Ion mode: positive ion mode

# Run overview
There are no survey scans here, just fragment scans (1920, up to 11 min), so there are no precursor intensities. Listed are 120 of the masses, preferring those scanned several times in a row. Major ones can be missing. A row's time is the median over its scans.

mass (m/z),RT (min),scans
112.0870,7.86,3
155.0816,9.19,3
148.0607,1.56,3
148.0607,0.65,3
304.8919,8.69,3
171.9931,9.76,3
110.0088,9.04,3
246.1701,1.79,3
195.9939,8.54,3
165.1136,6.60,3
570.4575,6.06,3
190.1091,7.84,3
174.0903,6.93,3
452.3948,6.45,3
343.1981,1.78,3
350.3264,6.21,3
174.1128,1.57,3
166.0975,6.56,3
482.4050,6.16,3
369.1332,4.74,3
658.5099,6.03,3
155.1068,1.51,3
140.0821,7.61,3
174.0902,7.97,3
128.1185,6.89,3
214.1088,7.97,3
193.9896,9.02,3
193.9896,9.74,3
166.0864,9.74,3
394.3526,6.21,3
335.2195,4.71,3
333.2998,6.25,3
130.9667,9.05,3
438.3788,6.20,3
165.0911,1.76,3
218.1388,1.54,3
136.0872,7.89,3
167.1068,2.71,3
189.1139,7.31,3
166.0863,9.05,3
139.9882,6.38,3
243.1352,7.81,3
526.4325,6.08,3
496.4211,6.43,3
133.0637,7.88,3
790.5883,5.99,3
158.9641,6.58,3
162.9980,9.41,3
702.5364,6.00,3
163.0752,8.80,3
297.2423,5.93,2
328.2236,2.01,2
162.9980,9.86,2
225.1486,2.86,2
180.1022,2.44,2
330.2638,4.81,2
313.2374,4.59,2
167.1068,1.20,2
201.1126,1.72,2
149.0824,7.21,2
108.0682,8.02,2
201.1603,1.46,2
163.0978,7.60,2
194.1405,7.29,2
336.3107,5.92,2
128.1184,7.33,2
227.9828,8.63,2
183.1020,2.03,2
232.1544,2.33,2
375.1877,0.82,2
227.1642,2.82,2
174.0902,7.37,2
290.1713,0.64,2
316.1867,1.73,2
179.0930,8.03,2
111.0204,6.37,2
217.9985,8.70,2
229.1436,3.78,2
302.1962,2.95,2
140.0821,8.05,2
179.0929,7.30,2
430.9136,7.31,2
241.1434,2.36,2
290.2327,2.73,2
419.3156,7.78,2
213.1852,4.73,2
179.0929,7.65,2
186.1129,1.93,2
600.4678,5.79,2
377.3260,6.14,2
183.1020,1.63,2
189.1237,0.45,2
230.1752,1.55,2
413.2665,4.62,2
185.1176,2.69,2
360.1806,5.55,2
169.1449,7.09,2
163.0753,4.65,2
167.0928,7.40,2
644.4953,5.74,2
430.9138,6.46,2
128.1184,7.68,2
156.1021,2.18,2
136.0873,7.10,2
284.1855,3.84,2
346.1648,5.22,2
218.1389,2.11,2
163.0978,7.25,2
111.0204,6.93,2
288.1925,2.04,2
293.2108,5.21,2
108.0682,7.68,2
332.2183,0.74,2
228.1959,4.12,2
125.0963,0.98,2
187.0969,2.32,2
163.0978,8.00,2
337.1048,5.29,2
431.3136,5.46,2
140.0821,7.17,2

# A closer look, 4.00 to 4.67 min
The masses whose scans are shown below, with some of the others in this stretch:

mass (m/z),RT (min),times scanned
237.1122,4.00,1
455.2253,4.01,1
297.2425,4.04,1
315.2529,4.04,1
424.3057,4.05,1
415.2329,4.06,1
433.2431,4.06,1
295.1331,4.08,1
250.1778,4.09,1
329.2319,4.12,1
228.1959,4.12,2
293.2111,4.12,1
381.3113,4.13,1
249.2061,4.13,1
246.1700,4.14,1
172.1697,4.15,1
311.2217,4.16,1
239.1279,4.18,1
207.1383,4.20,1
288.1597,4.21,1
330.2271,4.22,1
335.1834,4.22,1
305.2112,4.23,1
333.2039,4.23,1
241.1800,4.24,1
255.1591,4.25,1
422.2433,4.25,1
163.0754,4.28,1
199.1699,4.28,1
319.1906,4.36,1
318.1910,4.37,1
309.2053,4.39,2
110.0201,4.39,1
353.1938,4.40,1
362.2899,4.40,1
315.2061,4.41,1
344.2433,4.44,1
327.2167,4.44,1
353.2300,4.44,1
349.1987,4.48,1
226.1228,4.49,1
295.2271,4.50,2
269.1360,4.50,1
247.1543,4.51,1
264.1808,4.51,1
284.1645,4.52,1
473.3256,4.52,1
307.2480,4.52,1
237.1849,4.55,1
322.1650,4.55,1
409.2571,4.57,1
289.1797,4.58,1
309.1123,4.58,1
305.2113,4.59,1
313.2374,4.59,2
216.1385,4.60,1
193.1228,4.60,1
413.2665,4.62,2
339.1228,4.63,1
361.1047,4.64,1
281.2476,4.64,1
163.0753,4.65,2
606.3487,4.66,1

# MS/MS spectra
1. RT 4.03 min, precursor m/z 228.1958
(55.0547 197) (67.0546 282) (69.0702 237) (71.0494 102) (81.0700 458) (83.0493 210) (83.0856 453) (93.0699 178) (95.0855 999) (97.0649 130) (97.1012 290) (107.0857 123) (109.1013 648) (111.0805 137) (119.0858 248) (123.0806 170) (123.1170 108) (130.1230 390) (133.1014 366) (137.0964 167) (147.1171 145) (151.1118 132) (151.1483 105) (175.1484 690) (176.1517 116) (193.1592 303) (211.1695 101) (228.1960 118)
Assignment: The ion is C13H26NO2+. Confidence 1.00. Likely class: Fatty Acyls.
Peak formulas, by exact mass: 55.0547 = C4H7+ loss of C9H19NO2; 67.0546 = C5H7+ loss of C8H19NO2; 69.0702 = C5H9+ loss of C8H17NO2; 71.0494 = C4H7O+ loss of C9H19NO; 81.0700 = C6H9+ loss of C7H17NO2; 83.0493 = C5H7O+ loss of C8H19NO; 83.0856 = C6H11+ loss of C7H15NO2; 93.0699 = C7H9+; 95.0855 = C7H11+ loss of C6H15NO2; 97.0649 = C6H9O+ loss of C7H17NO; 97.1012 = C7H13+ loss of C6H13NO2; 107.0857 = C8H11+; 109.1013 = C8H13+ loss of C5H13NO2; 111.0805 = C7H11O+ loss of C6H15NO; 119.0858 = C9H11+; 123.0806 = C8H11O+; 123.1170 = C9H15+ loss of C4H11NO2; 130.1230 = C7H16NO+ loss of C6H10O; 133.1014 = C10H13+; 147.1171 = C11H15+; 151.1118 = C10H15O+; 151.1483 = C11H19+ loss of C2H7NO2; 175.1484 = C13H19+ loss of 2 H2O + NH3; 193.1592 = C13H21O+ loss of H2O + NH3; 211.1695 = C13H23O2+ loss of NH3; 228.1960 = precursor

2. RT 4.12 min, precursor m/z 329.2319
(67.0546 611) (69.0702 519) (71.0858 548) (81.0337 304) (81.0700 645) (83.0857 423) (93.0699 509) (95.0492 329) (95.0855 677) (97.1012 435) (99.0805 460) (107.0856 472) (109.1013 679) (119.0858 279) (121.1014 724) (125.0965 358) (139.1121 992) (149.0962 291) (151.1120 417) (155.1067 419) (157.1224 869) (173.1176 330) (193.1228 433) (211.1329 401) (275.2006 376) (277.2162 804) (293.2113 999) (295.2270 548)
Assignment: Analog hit: FA 18:3;O | [M+H]+ | delta +34.0055 | +H2O2. So [M+H]+ of C18H32O5. The scaffold is a hypothesis.
Peak formulas, by exact mass: 67.0546 = C5H7+; 69.0702 = C5H9+; 71.0858 = C5H11+; 81.0337 = C5H5O+; 81.0700 = C6H9+; 83.0857 = C6H11+; 93.0699 = C7H9+; 95.0492 = C6H7O+; 95.0855 = C7H11+; 97.1012 = C7H13+; 99.0805 = C6H11O+; 107.0856 = C8H11+; 109.1013 = C8H13+; 119.0858 = C9H11+; 121.1014 = C9H13+; 125.0965 = C8H13O+; 151.1120 = C10H15O+ loss of C8H18O4; 155.1067 = C9H15O2+ loss of C9H18O3; 157.1224 = C9H17O2+ loss of C9H16O3

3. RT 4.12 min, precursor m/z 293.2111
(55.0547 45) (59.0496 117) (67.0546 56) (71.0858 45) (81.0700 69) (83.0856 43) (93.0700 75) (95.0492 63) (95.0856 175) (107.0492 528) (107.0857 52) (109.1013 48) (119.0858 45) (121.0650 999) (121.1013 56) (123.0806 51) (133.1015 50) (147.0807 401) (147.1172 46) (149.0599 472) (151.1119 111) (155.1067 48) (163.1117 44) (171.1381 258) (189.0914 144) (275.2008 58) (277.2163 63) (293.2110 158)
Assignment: The ion is C18H29O3+. Confidence 0.99.
Peak formulas, by exact mass: 55.0547 = C4H7+; 59.0496 = C3H7O+; 67.0546 = C5H7+; 71.0858 = C5H11+; 81.0700 = C6H9+; 83.0856 = C6H11+; 93.0700 = C7H9+; 95.0492 = C6H7O+ loss of C12H22O2; 95.0856 = C7H11+ loss of C11H18O3; 107.0492 = C7H7O+ loss of C11H22O2; 107.0857 = C8H11+ loss of C10H18O3; 109.1013 = C8H13+ loss of C10H16O3; 119.0858 = C9H11+ loss of C9H18O3; 121.0650 = C8H9O+ loss of C10H20O2; 121.1013 = C9H13+ loss of C9H16O3; 123.0806 = C8H11O+ loss of C10H18O2; 133.1015 = C10H13+ loss of C8H16O3; 147.0807 = C10H11O+ loss of C8H18O2; 147.1172 = C11H15+ loss of C7H14O3; 149.0599 = C9H9O2+ loss of C9H20O; 151.1119 = C10H15O+ loss of C8H14O2; 155.1067 = C9H15O2+ loss of C9H14O; 163.1117 = C11H15O+ loss of C7H14O2; 171.1381 = C10H19O2+ loss of C8H10O; 275.2008 = C18H27O2+ loss of H2O; 293.2110 = precursor

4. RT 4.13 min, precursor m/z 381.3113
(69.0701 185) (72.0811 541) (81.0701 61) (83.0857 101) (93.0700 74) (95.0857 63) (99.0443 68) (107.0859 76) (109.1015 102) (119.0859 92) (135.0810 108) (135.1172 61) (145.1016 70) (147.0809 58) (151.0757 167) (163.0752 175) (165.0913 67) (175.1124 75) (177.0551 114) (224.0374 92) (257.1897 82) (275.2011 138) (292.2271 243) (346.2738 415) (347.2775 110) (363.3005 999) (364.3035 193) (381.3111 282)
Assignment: Likely formula C22H40N2O3 ([M+H]+, ion C22H41N2O3+). Confidence 0.92.
Peak formulas, by exact mass: 69.0701 = C5H9+; 72.0811 = C4H10N+; 81.0701 = C6H9+; 83.0857 = C6H11+; 93.0700 = C7H9+; 95.0857 = C7H11+; 99.0443 = C5H7O2+; 107.0859 = C8H11+; 109.1015 = C8H13+; 119.0859 = C9H11+; 135.0810 = C9H11O+; 135.1172 = C10H15+; 145.1016 = C11H13+; 147.0809 = C10H11O+; 151.0757 = C9H11O2+; 163.0752 = C10H11O2+; 165.0913 = C10H13O2+; 175.1124 = C12H15O+; 177.0551 = C10H9O3+; 292.2271 = C18H30NO2+ loss of C4H11NO; 346.2738 = C22H36NO2+ loss of H2O + NH3; 363.3005 = C22H39N2O2+ loss of H2O; 381.3111 = precursor

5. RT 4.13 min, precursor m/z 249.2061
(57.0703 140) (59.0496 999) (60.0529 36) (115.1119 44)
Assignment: Likely formula C13H28O4 ([M+H]+, ion C13H29O4+). Confidence 0.99.
Ranked candidates for C13H28O4 [M+H]+: Tri(propylene glycol) butyl ether, CCCCOCC(C)OCC(C)OCC(C)O: 11%; 2-[2-(2-butoxypropoxy)propoxy]propan-1-ol, CCCCOC(C)COC(C)COC(C)CO: 4%; 3-[3-(3-butoxypropoxy)propoxy]propan-1-ol, CCCCOCCCOCCCOCCCO: 3%; something else: 82%
Peak formulas, by exact mass: 57.0703 = C4H9+ loss of C9H20O4; 59.0496 = C3H7O+ loss of C10H22O3; 115.1119 = C7H15O+ loss of C6H14O3

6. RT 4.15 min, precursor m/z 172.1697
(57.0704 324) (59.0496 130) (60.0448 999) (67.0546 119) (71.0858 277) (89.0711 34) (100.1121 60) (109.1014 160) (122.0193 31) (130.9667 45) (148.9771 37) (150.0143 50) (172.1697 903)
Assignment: Likely formula C10H21NO ([M+H]+, ion C10H22NO+). Confidence 0.97.
Peak formulas, by exact mass: 57.0704 = C4H9+ loss of C6H13NO; 59.0496 = C3H7O+ loss of C7H15N; 60.0448 = C2H6NO+ loss of C8H16; 67.0546 = C5H7+; 71.0858 = C5H11+ loss of C5H11NO; 100.1121 = C6H14N+ loss of C4H8O; 109.1014 = C8H13+; 172.1697 = precursor

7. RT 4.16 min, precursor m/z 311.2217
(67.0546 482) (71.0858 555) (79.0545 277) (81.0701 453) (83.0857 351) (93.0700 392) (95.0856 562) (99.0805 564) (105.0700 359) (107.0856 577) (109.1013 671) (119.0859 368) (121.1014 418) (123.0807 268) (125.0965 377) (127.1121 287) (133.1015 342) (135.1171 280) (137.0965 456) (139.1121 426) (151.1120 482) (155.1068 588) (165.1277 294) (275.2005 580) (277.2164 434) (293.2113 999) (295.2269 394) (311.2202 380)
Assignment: Comes out with scan 2, and together they fit one molecule, C18H32O5, as [M+H]+ there and [M+H-H2O]+ here. That would make the ion C18H31O4+.
Peak formulas, by exact mass: 67.0546 = C5H7+; 71.0858 = C5H11+; 79.0545 = C6H7+; 81.0701 = C6H9+; 83.0857 = C6H11+; 93.0700 = C7H9+; 95.0856 = C7H11+; 99.0805 = C6H11O+; 105.0700 = C8H9+; 107.0856 = C8H11+; 109.1013 = C8H13+; 119.0859 = C9H11+ loss of C9H20O4; 121.1014 = C9H13+ loss of C9H18O4; 123.0807 = C8H11O+ loss of C10H20O3; 125.0965 = C8H13O+ loss of C10H18O3; 135.1171 = C10H15+ loss of C8H16O4; 137.0965 = C9H13O+ loss of C9H18O3; 151.1120 = C10H15O+ loss of C8H16O3; 155.1068 = C9H15O2+ loss of C9H16O2; 165.1277 = C11H17O+ loss of C7H14O3; 275.2005 = C18H27O2+ loss of 2 H2O; 293.2113 = C18H29O3+ loss of H2O; 311.2202 = precursor

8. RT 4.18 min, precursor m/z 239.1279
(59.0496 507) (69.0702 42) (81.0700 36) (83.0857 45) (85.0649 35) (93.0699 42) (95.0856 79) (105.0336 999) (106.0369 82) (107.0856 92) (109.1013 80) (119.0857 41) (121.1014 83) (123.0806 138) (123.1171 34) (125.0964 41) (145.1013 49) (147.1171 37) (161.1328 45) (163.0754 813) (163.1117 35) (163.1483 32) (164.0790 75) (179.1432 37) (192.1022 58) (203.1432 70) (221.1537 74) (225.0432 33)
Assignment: Likely formula C13H18O4 ([M+H]+, ion C13H19O4+). Confidence 0.96. Likely class: Benzene and substituted derivatives.
Ranked candidates for C13H18O4 [M+H]+: 1-(2-hydroxypropoxy)propan-2-yl benzoate, CC(O)COCC(C)OC(=O)c1ccccc1: 10%; something else: 90%
Peak formulas, by exact mass: 59.0496 = C3H7O+ loss of C10H12O3; 69.0702 = C5H9+ loss of C8H10O4; 83.0857 = C6H11+ loss of C7H8O4; 93.0699 = C7H9+ loss of C6H10O4; 95.0856 = C7H11+ loss of C6H8O4; 105.0336 = C7H5O+ loss of C6H14O3; 107.0856 = C8H11+ loss of C5H8O4; 109.1013 = C8H13+ loss of C5H6O4; 119.0857 = C9H11+ loss of C4H8O4; 121.1014 = C9H13+ loss of C4H6O4; 123.0806 = C8H11O+ loss of C5H8O3; 125.0964 = C8H13O+ loss of C5H6O3; 145.1013 = C11H13+ loss of C2H6O4; 161.1328 = C12H17+ loss of CH2O4; 163.0754 = C10H11O2+ loss of C3H8O2

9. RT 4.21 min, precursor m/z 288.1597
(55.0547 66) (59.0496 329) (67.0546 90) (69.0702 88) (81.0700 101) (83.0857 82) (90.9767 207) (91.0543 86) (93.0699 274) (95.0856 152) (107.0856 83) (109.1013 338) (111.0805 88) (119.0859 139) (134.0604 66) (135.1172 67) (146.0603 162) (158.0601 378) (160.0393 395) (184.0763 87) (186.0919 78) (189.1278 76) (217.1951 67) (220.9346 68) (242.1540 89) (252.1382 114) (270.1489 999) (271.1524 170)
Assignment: Likely formula C17H21NO3 ([M+H]+, ion C17H22NO3+). Confidence 0.85.
Peak formulas, by exact mass: 55.0547 = C4H7+; 59.0496 = C3H7O+; 67.0546 = C5H7+; 69.0702 = C5H9+; 81.0700 = C6H9+; 83.0857 = C6H11+; 91.0543 = C7H7+ loss of C10H15NO3; 93.0699 = C7H9+ loss of C10H13NO3; 95.0856 = C7H11+ loss of C10H11NO3; 107.0856 = C8H11+ loss of C9H11NO3; 109.1013 = C8H13+ loss of C9H9NO3; 111.0805 = C7H11O+ loss of C10H11NO2; 119.0859 = C9H11+ loss of C8H11NO3; 134.0604 = C8H8NO+ loss of C9H14O2; 135.1172 = C10H15+ loss of C7H7NO3; 146.0603 = C9H8NO+ loss of C8H14O2; 158.0601 = C10H8NO+ loss of C7H14O2; 160.0393 = C9H6NO2+ loss of C8H16O; 184.0763 = C12H10NO+ loss of C5H12O2; 186.0919 = C12H12NO+ loss of C5H10O2; 189.1278 = C13H17O+ loss of C4H5NO2; 242.1540 = C16H20NO+ loss of CH2O2; 252.1382 = C17H18NO+ loss of 2 H2O; 270.1489 = C17H20NO2+ loss of H2O

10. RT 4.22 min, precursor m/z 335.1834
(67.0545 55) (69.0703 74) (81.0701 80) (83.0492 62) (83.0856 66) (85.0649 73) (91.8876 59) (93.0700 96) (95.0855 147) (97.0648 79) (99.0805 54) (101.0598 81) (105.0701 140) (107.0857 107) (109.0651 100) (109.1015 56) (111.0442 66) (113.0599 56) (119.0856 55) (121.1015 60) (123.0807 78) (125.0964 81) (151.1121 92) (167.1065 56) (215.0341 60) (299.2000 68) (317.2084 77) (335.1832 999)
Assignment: The ion is C17H28NaO5+. This ion alone may not settle the call. Confidence 0.93.
Peak formulas, by exact mass: 67.0545 = C5H7+; 69.0703 = C5H9+; 81.0701 = C6H9+; 83.0492 = C5H7O+; 83.0856 = C6H11+; 85.0649 = C5H9O+; 93.0700 = C7H9+; 95.0855 = C7H11+; 97.0648 = C6H9O+; 99.0805 = C6H11O+; 101.0598 = C5H9O2+; 105.0701 = C8H9+; 107.0857 = C8H11+; 109.0651 = C7H9O+; 109.1015 = C8H13+; 111.0442 = C6H7O2+; 113.0599 = C6H9O2+; 119.0856 = C9H11+; 121.1015 = C9H13+; 123.0807 = C8H11O+; 125.0964 = C8H13O+; 151.1121 = C10H15O+ loss of C7H13NaO4; 167.1065 = C10H15O2+ loss of C7H13NaO3; 335.1832 = precursor

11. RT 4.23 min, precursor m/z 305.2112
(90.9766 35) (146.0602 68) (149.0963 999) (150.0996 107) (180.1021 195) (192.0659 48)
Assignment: Likely formula C19H28O3 ([M+H]+, ion C19H29O3+). Confidence 0.95.
Ranked candidates for C19H28O3 [M+H]+: Cc1cc(C)c2c(c1C)OC(C)(CCCC(C)C(=O)O)CC2 (in silico): 15%; something else: 85%
Peak formulas, by exact mass: 149.0963 = C10H13O+ loss of C9H16O2

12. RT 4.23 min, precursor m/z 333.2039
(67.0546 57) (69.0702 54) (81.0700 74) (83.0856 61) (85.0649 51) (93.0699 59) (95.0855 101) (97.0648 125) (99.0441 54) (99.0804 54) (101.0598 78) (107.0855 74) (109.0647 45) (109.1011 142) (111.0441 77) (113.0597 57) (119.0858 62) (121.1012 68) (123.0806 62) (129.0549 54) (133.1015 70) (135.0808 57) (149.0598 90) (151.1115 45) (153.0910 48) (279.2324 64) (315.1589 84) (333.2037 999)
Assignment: The ion is C18H30NaO4+. This ion alone may not settle the call. Confidence 0.91.
Peak formulas, by exact mass: 67.0546 = C5H7+; 69.0702 = C5H9+; 81.0700 = C6H9+; 83.0856 = C6H11+; 85.0649 = C5H9O+; 93.0699 = C7H9+; 95.0855 = C7H11+; 97.0648 = C6H9O+; 99.0441 = C5H7O2+; 99.0804 = C6H11O+; 101.0598 = C5H9O2+; 107.0855 = C8H11+; 109.0647 = C7H9O+; 109.1011 = C8H13+; 111.0441 = C6H7O2+; 113.0597 = C6H9O2+; 119.0858 = C9H11+; 121.1012 = C9H13+; 123.0806 = C8H11O+; 129.0549 = C6H9O3+; 133.1015 = C10H13+; 135.0808 = C9H11O+ loss of C9H19NaO3; 149.0598 = C9H9O2+; 151.1115 = C10H15O+ loss of C8H15NaO3; 153.0910 = C9H13O2+ loss of C9H17NaO2; 333.2037 = precursor

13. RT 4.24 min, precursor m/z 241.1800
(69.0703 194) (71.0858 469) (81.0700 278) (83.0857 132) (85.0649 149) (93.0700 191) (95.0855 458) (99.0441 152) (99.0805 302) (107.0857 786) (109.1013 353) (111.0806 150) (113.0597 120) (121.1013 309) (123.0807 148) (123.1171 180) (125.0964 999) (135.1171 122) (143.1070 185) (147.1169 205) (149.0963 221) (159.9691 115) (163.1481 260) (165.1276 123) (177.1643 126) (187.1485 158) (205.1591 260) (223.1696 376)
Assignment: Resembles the [M+H-H2O]+ spectrum of 8-hydroxy-8-(3-octyloxiran-2-yl)octanoic acid (CCCCCCCCC1OC1C(O)CCCCCCC(=O)O, m/z 297.2424); the precursor differs by -C4H8. That gives C14H25O3+. The link is tentative.
Peak formulas, by exact mass: 69.0703 = C5H9+ loss of C9H16O3; 71.0858 = C5H11+ loss of C9H14O3; 81.0700 = C6H9+ loss of C8H16O3; 83.0857 = C6H11+ loss of C8H14O3; 85.0649 = C5H9O+ loss of C9H16O2; 93.0700 = C7H9+ loss of C7H16O3; 95.0855 = C7H11+ loss of C7H14O3; 99.0805 = C6H11O+ loss of C8H14O2; 107.0857 = C8H11+ loss of C6H14O3; 109.1013 = C8H13+ loss of C6H12O3; 111.0806 = C7H11O+ loss of C7H14O2; 121.1013 = C9H13+ loss of C5H12O3; 123.0807 = C8H11O+ loss of C6H14O2; 123.1171 = C9H15+ loss of C5H10O3; 125.0964 = C8H13O+ loss of C6H12O2; 135.1171 = C10H15+ loss of C4H10O3; 147.1169 = C11H15+; 177.1643 = C13H21+ loss of CH2O2 + H2O; 187.1485 = C14H19+ loss of 3 H2O; 205.1591 = C14H21O+ loss of 2 H2O; 223.1696 = C14H23O2+ loss of H2O

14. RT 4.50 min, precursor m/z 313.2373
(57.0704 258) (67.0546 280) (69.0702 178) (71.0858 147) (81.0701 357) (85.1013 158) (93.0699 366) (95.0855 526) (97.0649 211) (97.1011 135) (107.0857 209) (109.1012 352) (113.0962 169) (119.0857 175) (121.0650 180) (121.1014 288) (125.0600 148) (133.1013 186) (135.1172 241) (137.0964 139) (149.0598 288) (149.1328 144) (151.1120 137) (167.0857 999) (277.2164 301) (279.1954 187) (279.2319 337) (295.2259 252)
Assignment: The ion is C18H33O4+. Confidence 1.00.
Peak formulas, by exact mass: 57.0704 = C4H9+; 67.0546 = C5H7+; 69.0702 = C5H9+; 71.0858 = C5H11+; 81.0701 = C6H9+; 85.1013 = C6H13+; 93.0699 = C7H9+; 95.0855 = C7H11+; 97.0649 = C6H9O+; 97.1011 = C7H13+; 107.0857 = C8H11+; 109.1012 = C8H13+; 113.0962 = C7H13O+; 119.0857 = C9H11+; 121.0650 = C8H9O+; 121.1014 = C9H13+ loss of C9H20O4; 125.0600 = C7H9O2+ loss of C11H24O2; 133.1013 = C10H13+; 135.1172 = C10H15+ loss of C8H18O4; 137.0964 = C9H13O+ loss of C9H20O3; 149.0598 = C9H9O2+; 149.1328 = C11H17+ loss of C7H16O4; 151.1120 = C10H15O+ loss of C8H18O3; 277.2164 = C18H29O2+ loss of 2 H2O; 279.1954 = C17H27O3+

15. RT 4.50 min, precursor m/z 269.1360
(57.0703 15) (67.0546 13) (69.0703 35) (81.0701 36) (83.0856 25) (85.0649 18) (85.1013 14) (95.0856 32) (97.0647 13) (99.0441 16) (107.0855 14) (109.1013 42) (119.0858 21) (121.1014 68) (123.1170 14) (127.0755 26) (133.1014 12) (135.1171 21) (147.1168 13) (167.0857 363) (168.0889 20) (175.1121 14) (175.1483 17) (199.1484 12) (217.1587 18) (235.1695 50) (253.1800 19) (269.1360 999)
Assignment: Tentative composition C12H22NaO5+.

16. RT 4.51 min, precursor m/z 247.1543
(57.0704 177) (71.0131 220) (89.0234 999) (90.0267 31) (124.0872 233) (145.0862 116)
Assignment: [M+H]+ of C12H22O5; best candidate, uncertain: dibutyl (s)-malate, CCCCOC(=O)CC(O)C(=O)OCCCC. Confidence 0.67.
Ranked candidates for C12H22O5 [M+H]+: dibutyl (s)-malate, CCCCOC(=O)CC(O)C(=O)OCCCC: 67%; something else: 33%
Peak formulas, by exact mass: 57.0704 = C4H9+ loss of C8H14O5; 71.0131 = C3H3O2+ loss of C9H20O3; 89.0234 = C3H5O3+ loss of C9H18O2; 145.0862 = C7H13O3+ loss of C5H10O2

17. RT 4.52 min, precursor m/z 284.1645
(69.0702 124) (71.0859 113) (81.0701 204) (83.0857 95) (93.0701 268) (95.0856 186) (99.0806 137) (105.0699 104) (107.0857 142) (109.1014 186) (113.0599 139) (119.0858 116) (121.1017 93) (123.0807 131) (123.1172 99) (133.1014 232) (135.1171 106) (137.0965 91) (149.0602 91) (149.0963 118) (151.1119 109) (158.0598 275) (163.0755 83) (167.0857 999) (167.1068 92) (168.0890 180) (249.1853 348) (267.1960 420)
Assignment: Likely formula C18H21NO2 ([M+H]+, ion C18H22NO2+). Confidence 0.80.
Peak formulas, by exact mass: 69.0702 = C5H9+; 71.0859 = C5H11+; 81.0701 = C6H9+; 83.0857 = C6H11+; 93.0701 = C7H9+ loss of C11H13NO2; 95.0856 = C7H11+ loss of C11H11NO2; 99.0806 = C6H11O+ loss of C12H11NO; 105.0699 = C8H9+ loss of C10H13NO2; 107.0857 = C8H11+ loss of C10H11NO2; 109.1014 = C8H13+ loss of C10H9NO2; 113.0599 = C6H9O2+ loss of C12H13N; 119.0858 = C9H11+ loss of C9H11NO2; 121.1017 = C9H13+ loss of C9H9NO2; 123.0807 = C8H11O+ loss of C10H11NO; 123.1172 = C9H15+ loss of C9H7NO2; 133.1014 = C10H13+ loss of C8H9NO2; 135.1171 = C10H15+ loss of C8H7NO2; 137.0965 = C9H13O+ loss of C9H9NO; 149.0602 = C9H9O2+ loss of C9H13N; 149.0963 = C10H13O+ loss of C8H9NO; 151.1119 = C10H15O+ loss of C8H7NO; 158.0598 = C10H8NO+ loss of C8H14O; 163.0755 = C10H11O2+ loss of C8H11N; 167.0857 = C13H11+ loss of C5H11NO2; 167.1068 = C10H15O2+ loss of C8H7N

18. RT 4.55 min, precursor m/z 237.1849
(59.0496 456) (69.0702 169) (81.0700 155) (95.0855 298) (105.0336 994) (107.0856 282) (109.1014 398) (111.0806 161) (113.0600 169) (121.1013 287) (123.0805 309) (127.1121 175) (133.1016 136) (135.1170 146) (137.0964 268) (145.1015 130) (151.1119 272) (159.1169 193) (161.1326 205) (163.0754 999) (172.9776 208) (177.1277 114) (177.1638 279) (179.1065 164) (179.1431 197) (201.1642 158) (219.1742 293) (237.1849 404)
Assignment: Likely formula C15H24O2 ([M+H]+, ion C15H25O2+). Confidence 0.81.
Peak formulas, by exact mass: 59.0496 = C3H7O+ loss of C12H18O; 69.0702 = C5H9+ loss of C10H16O2; 81.0700 = C6H9+ loss of C9H16O2; 95.0855 = C7H11+ loss of C8H14O2; 105.0336 = C7H5O+; 107.0856 = C8H11+ loss of C7H14O2; 109.1014 = C8H13+ loss of C7H12O2; 111.0806 = C7H11O+ loss of C8H14O; 113.0600 = C6H9O2+ loss of C9H16; 121.1013 = C9H13+ loss of C6H12O2; 123.0805 = C8H11O+ loss of C7H14O; 127.1121 = C8H15O+ loss of C7H10O; 133.1016 = C10H13+ loss of C5H12O2; 135.1170 = C10H15+ loss of C5H10O2; 137.0964 = C9H13O+ loss of C6H12O; 151.1119 = C10H15O+ loss of C5H10O; 159.1169 = C12H15+; 161.1326 = C12H17+ loss of C3H8O2; 177.1277 = C12H17O+ loss of C3H8O; 177.1638 = C13H21+ loss of C2H4O2; 179.1065 = C11H15O2+ loss of C4H10; 179.1431 = C12H19O+ loss of C3H6O; 201.1642 = C15H21+ loss of 2 H2O; 219.1742 = C15H23O+ loss of H2O; 237.1849 = precursor

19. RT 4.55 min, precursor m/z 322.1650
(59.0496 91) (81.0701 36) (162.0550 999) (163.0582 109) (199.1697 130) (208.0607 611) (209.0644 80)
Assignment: Tentative composition C17H24NO5+. Confidence 0.65.
Peak formulas, by exact mass: 59.0496 = C3H7O+; 162.0550 = C9H8NO2+ loss of C8H16O3; 208.0607 = C10H10NO4+ loss of C7H14O

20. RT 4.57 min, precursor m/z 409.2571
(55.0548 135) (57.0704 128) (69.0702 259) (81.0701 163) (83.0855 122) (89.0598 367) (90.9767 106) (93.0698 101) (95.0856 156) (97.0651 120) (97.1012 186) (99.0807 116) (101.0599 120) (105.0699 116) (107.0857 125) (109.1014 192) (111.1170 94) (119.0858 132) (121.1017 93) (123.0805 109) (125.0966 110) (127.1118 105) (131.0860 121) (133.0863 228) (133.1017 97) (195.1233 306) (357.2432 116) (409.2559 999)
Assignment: Tentative composition C21H38NaO6+. This ion alone may not settle the call. Confidence 0.63.
Peak formulas, by exact mass: 55.0548 = C4H7+; 57.0704 = C4H9+; 69.0702 = C5H9+; 81.0701 = C6H9+; 83.0855 = C6H11+; 93.0698 = C7H9+; 95.0856 = C7H11+; 97.0651 = C6H9O+; 97.1012 = C7H13+; 99.0807 = C6H11O+; 101.0599 = C5H9O2+; 105.0699 = C8H9+; 107.0857 = C8H11+; 109.1014 = C8H13+; 111.1170 = C8H15+; 119.0858 = C9H11+; 121.1017 = C9H13+; 123.0805 = C8H11O+; 125.0966 = C8H13O+; 127.1118 = C8H15O+; 131.0860 = C10H11+; 133.1017 = C10H13+; 195.1233 = C8H19O5+; 409.2559 = precursor

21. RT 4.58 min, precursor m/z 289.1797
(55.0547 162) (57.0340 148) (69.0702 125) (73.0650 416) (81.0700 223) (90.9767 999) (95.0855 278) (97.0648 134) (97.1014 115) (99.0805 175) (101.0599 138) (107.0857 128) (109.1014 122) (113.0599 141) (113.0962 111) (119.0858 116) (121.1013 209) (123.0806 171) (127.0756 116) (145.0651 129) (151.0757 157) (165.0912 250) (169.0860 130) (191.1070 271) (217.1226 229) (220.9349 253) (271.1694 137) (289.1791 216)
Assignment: Tentative composition C18H25O3+. Confidence 0.83.
Peak formulas, by exact mass: 55.0547 = C4H7+; 57.0340 = C3H5O+; 69.0702 = C5H9+; 73.0650 = C4H9O+; 81.0700 = C6H9+; 95.0855 = C7H11+ loss of C11H14O3; 97.0648 = C6H9O+ loss of C12H16O2; 97.1014 = C7H13+ loss of C11H12O3; 99.0805 = C6H11O+ loss of C12H14O2; 101.0599 = C5H9O2+ loss of C13H16O; 107.0857 = C8H11+ loss of C10H14O3; 109.1014 = C8H13+ loss of C10H12O3; 113.0599 = C6H9O2+ loss of C12H16O; 113.0962 = C7H13O+ loss of C11H12O2; 119.0858 = C9H11+ loss of C9H14O3; 121.1013 = C9H13+ loss of C9H12O3; 123.0806 = C8H11O+ loss of C10H14O2; 127.0756 = C7H11O2+ loss of C11H14O; 145.0651 = C10H9O+ loss of C8H16O2; 151.0757 = C9H11O2+ loss of C9H14O; 165.0912 = C10H13O2+ loss of C8H12O; 169.0860 = C9H13O3+ loss of C9H12; 191.1070 = C12H15O2+ loss of C6H10O; 217.1226 = C14H17O2+ loss of C4H8O; 271.1694 = C18H23O2+ loss of H2O; 289.1791 = precursor

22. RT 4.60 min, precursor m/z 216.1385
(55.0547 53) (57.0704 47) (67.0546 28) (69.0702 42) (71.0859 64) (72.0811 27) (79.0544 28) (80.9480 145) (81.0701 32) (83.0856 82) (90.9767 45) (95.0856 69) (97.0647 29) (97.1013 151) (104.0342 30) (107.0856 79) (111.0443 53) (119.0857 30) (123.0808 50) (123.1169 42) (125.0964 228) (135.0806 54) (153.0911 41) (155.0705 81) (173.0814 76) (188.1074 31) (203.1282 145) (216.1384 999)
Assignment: Likely formula C14H17NO ([M+H]+, ion C14H18NO+). Confidence 0.75.
Peak formulas, by exact mass: 55.0547 = C4H7+ loss of C10H11NO; 57.0704 = C4H9+ loss of C10H9NO; 67.0546 = C5H7+ loss of C9H11NO; 69.0702 = C5H9+ loss of C9H9NO; 71.0859 = C5H11+ loss of C9H7NO; 72.0811 = C4H10N+ loss of C10H8O; 79.0544 = C6H7+ loss of C8H11NO; 81.0701 = C6H9+ loss of C8H9NO; 83.0856 = C6H11+ loss of C8H7NO; 95.0856 = C7H11+ loss of C7H7NO; 97.0647 = C6H9O+ loss of C8H9N; 97.1013 = C7H13+ loss of C7H5NO; 107.0856 = C8H11+ loss of C6H7NO; 119.0857 = C9H11+ loss of C5H7NO; 123.0808 = C8H11O+ loss of C6H7N; 123.1169 = C9H15+ loss of C5H3NO; 125.0964 = C8H13O+ loss of C6H5N; 135.0806 = C9H11O+ loss of C5H7N; 188.1074 = C12H14NO+ loss of C2H4; 216.1384 = precursor

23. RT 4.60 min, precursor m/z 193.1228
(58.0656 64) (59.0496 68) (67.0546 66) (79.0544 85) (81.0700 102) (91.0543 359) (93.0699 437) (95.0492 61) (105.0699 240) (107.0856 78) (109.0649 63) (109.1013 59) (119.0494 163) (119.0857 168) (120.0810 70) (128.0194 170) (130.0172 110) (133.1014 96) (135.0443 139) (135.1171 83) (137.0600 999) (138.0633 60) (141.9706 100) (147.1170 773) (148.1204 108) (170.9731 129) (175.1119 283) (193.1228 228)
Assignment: [M+H]+ of C12H16O2; best candidate, uncertain: Senkyunolide A, CCCCC1OC(=O)C2=C1CCC=C2. Confidence 0.57.
Ranked candidates for C12H16O2 [M+H]+: Senkyunolide A, CCCCC1OC(=O)C2=C1CCC=C2: 57%; something else: 43%
Peak formulas, by exact mass: 59.0496 = C3H7O+ loss of C9H10O; 67.0546 = C5H7+ loss of C7H10O2; 79.0544 = C6H7+ loss of C6H10O2; 81.0700 = C6H9+ loss of C6H8O2; 91.0543 = C7H7+ loss of C5H10O2; 93.0699 = C7H9+ loss of C5H8O2; 95.0492 = C6H7O+ loss of C6H10O; 105.0699 = C8H9+ loss of C4H8O2; 107.0856 = C8H11+ loss of C4H6O2; 109.0649 = C7H9O+ loss of C5H8O; 109.1013 = C8H13+ loss of C4H4O2; 119.0494 = C8H7O+ loss of C4H10O; 119.0857 = C9H11+ loss of C3H6O2; 133.1014 = C10H13+ loss of C2H4O2; 135.0443 = C8H7O2+ loss of C4H10; 135.1171 = C10H15+ loss of C2H2O2; 137.0600 = C8H9O2+ loss of C4H8; 147.1170 = C11H15+ loss of CH2O2; 175.1119 = C12H15O+ loss of H2O; 193.1228 = precursor

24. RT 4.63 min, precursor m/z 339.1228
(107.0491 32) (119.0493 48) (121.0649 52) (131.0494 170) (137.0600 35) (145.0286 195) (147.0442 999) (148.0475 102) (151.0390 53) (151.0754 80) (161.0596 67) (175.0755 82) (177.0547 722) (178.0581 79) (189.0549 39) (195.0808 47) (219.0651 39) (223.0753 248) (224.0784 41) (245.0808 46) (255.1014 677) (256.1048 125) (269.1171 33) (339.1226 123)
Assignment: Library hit: Demethoxycurcumin; C20H18O5; [M+H]+; COc1cc(C=CC(=O)CC(=O)C=Cc2ccc(O)cc2)ccc1O.
Peak formulas, by exact mass: 119.0493 = C8H7O+ (piece *C=Cc1ccc(O)cc1); 121.0649 = C8H9O+ (piece *C=Cc1ccc(O)cc1); 131.0494 = C9H7O+; 137.0600 = C8H9O2+; 145.0286 = C9H5O2+ loss of C11H14O3; 147.0442 = C9H7O2+ coumaroyl acylium; 151.0390 = C8H7O3+ loss of C12H12O2; 151.0754 = C9H11O2+ loss of C11H8O3; 161.0596 = C10H9O2+ (piece *CC(=O)C=Cc1ccc(O)cc1); 175.0755 = C11H11O2+ loss of C9H8O3; 177.0547 = C10H9O3+ feruloyl acylium; 189.0549 = C11H9O3+ loss of C9H10O2; 195.0808 = C14H11O+ loss of C6H8O4; 219.0651 = C12H11O4+ (piece *C(=O)CC(=O)C=Cc1ccc(O)c(OC)c1); 223.0753 = C15H11O2+ loss of C5H8O3; 245.0808 = C14H13O4+ (piece *C=CC(=O)CC(=O)C=Cc1ccc(O)c(OC)c1); 255.1014 = C16H15O3+ loss of C4H4O2; 269.1171 = C17H17O3+ loss of C3H2O2; 339.1226 = precursor

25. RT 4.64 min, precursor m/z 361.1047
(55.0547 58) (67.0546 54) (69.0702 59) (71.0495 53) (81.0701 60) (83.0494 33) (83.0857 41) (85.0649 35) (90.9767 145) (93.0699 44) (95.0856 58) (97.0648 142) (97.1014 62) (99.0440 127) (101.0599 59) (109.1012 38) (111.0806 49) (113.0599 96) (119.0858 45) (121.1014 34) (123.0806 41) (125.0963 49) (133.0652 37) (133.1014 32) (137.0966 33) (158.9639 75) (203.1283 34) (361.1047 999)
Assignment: Comes out with scan 24, and together they fit one molecule, C20H18O5, as [M+H]+ there and [M+Na]+ here. The ion is then C20H18NaO5+.
Peak formulas, by exact mass: 55.0547 = C4H7+; 67.0546 = C5H7+; 69.0702 = C5H9+; 71.0495 = C4H7O+; 81.0701 = C6H9+; 83.0494 = C5H7O+; 83.0857 = C6H11+; 85.0649 = C5H9O+; 93.0699 = C7H9+; 95.0856 = C7H11+; 97.0648 = C6H9O+; 99.0440 = C5H7O2+; 101.0599 = C5H9O2+; 109.1012 = C8H13+; 111.0806 = C7H11O+; 113.0599 = C6H9O2+; 119.0858 = C9H11+; 121.1014 = C9H13+; 123.0806 = C8H11O+; 125.0963 = C8H13O+; 133.0652 = C9H9O+; 133.1014 = C10H13+; 137.0966 = C9H13O+; 361.1047 = precursor

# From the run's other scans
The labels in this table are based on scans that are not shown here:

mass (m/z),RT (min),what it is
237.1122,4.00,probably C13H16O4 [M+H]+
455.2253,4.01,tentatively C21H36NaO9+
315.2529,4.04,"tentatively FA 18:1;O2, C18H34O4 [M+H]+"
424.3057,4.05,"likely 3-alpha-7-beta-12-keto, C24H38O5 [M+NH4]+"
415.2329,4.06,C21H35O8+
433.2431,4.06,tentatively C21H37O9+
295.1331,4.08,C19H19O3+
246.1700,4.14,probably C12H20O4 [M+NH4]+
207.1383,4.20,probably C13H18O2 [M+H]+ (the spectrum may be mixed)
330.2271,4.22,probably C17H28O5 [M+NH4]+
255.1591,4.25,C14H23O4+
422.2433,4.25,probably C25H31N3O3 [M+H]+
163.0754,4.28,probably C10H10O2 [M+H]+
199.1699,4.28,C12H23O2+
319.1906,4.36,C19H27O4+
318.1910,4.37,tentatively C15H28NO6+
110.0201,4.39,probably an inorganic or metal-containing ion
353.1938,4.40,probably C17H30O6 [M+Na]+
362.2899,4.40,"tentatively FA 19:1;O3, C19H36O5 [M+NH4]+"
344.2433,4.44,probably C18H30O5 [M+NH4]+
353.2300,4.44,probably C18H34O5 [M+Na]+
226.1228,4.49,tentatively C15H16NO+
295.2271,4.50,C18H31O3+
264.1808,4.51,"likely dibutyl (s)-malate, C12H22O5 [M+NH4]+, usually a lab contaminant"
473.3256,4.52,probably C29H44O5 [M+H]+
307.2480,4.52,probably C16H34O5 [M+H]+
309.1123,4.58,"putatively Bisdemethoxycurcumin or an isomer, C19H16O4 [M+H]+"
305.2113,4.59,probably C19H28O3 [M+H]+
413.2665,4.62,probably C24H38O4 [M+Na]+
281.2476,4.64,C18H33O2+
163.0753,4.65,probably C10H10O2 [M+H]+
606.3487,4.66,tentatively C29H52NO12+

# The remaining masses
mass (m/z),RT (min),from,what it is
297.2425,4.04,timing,probably [M+H-H2O]+ of the molecule that gives 315.2529 (tentatively FA 18:1;O2)
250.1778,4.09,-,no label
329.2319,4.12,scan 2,probably C18H32O5 [M+H]+
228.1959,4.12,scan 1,C13H26NO2+
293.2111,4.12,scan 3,C18H29O3+
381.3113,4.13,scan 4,probably C22H40N2O3 [M+H]+
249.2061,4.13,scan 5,probably C13H28O4 [M+H]+
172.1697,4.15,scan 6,probably C10H21NO [M+H]+
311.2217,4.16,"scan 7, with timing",probably [M+H-H2O]+ of the molecule that gives 329.2319 (C18H32O5)
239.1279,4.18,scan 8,probably C13H18O4 [M+H]+
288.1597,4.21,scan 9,probably C17H21NO3 [M+H]+
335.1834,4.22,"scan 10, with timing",probably [M+Na]+ of the molecule that gives 330.2271 (C17H28O5)
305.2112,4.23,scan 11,probably C19H28O3 [M+H]+
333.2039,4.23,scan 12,probably C18H30NaO4+
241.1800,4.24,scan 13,C14H25O3+
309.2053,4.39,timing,probably [M+H-H2O]+ of the molecule that gives 344.2433 (C18H30O5)
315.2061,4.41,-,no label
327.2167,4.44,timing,probably [M+H]+ of the molecule that gives 344.2433 (C18H30O5)
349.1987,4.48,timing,probably [M+Na]+ of the molecule that gives 344.2433 (C18H30O5)
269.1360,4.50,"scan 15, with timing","probably [M+Na]+ of the molecule that gives 264.1808 (likely dibutyl (s)-malate), usually a lab contaminant"
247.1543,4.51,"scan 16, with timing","probably [M+H]+ of the molecule that gives 264.1808 (likely dibutyl (s)-malate), usually a lab contaminant"
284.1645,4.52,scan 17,probably C18H21NO2 [M+H]+
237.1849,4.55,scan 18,probably C15H24O2 [M+H]+
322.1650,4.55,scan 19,tentatively C17H24NO5+
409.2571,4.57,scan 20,tentatively C21H38NaO6+
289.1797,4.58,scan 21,tentatively C18H25O3+
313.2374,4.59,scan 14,C18H33O4+
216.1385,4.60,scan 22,probably C14H17NO [M+H]+
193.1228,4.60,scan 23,"tentatively Senkyunolide A, C12H16O2 [M+H]+"
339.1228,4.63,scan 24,"putatively Demethoxycurcumin, C20H18O5 [M+H]+"
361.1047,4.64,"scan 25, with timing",probably [M+Na]+ of the molecule that gives 339.1228 (putatively Demethoxycurcumin)

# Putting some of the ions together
- At 4.04 min, 2 masses probably come from one molecule, tentatively FA 18:1;O2 (C18H34O4): 315.2529 [M+H]+ and 297.2425 [M+H-H2O]+.
- At 4.12 min, 2 masses probably come from one molecule, C18H32O5: 329.2319 [M+H]+ and 311.2217 [M+H-H2O]+.
- At 4.22 min, 2 masses probably come from one molecule, C17H28O5: 330.2271 [M+NH4]+ and 335.1834 [M+Na]+.
- At 4.44 min, 4 masses probably come from one molecule, C18H30O5: 344.2433 [M+NH4]+, 327.2167 [M+H]+, 349.1987 [M+Na]+ and 309.2053 [M+H-H2O]+.
- At 4.51 min, 3 masses probably come from one molecule, likely dibutyl (s)-malate (C12H22O5), usually a lab contaminant: 264.1808 [M+NH4]+, 247.1543 [M+H]+ and 269.1360 [M+Na]+.
- At 4.63 min, 2 masses probably come from one molecule, putatively Demethoxycurcumin (C20H18O5): 339.1228 [M+H]+ and 361.1047 [M+Na]+.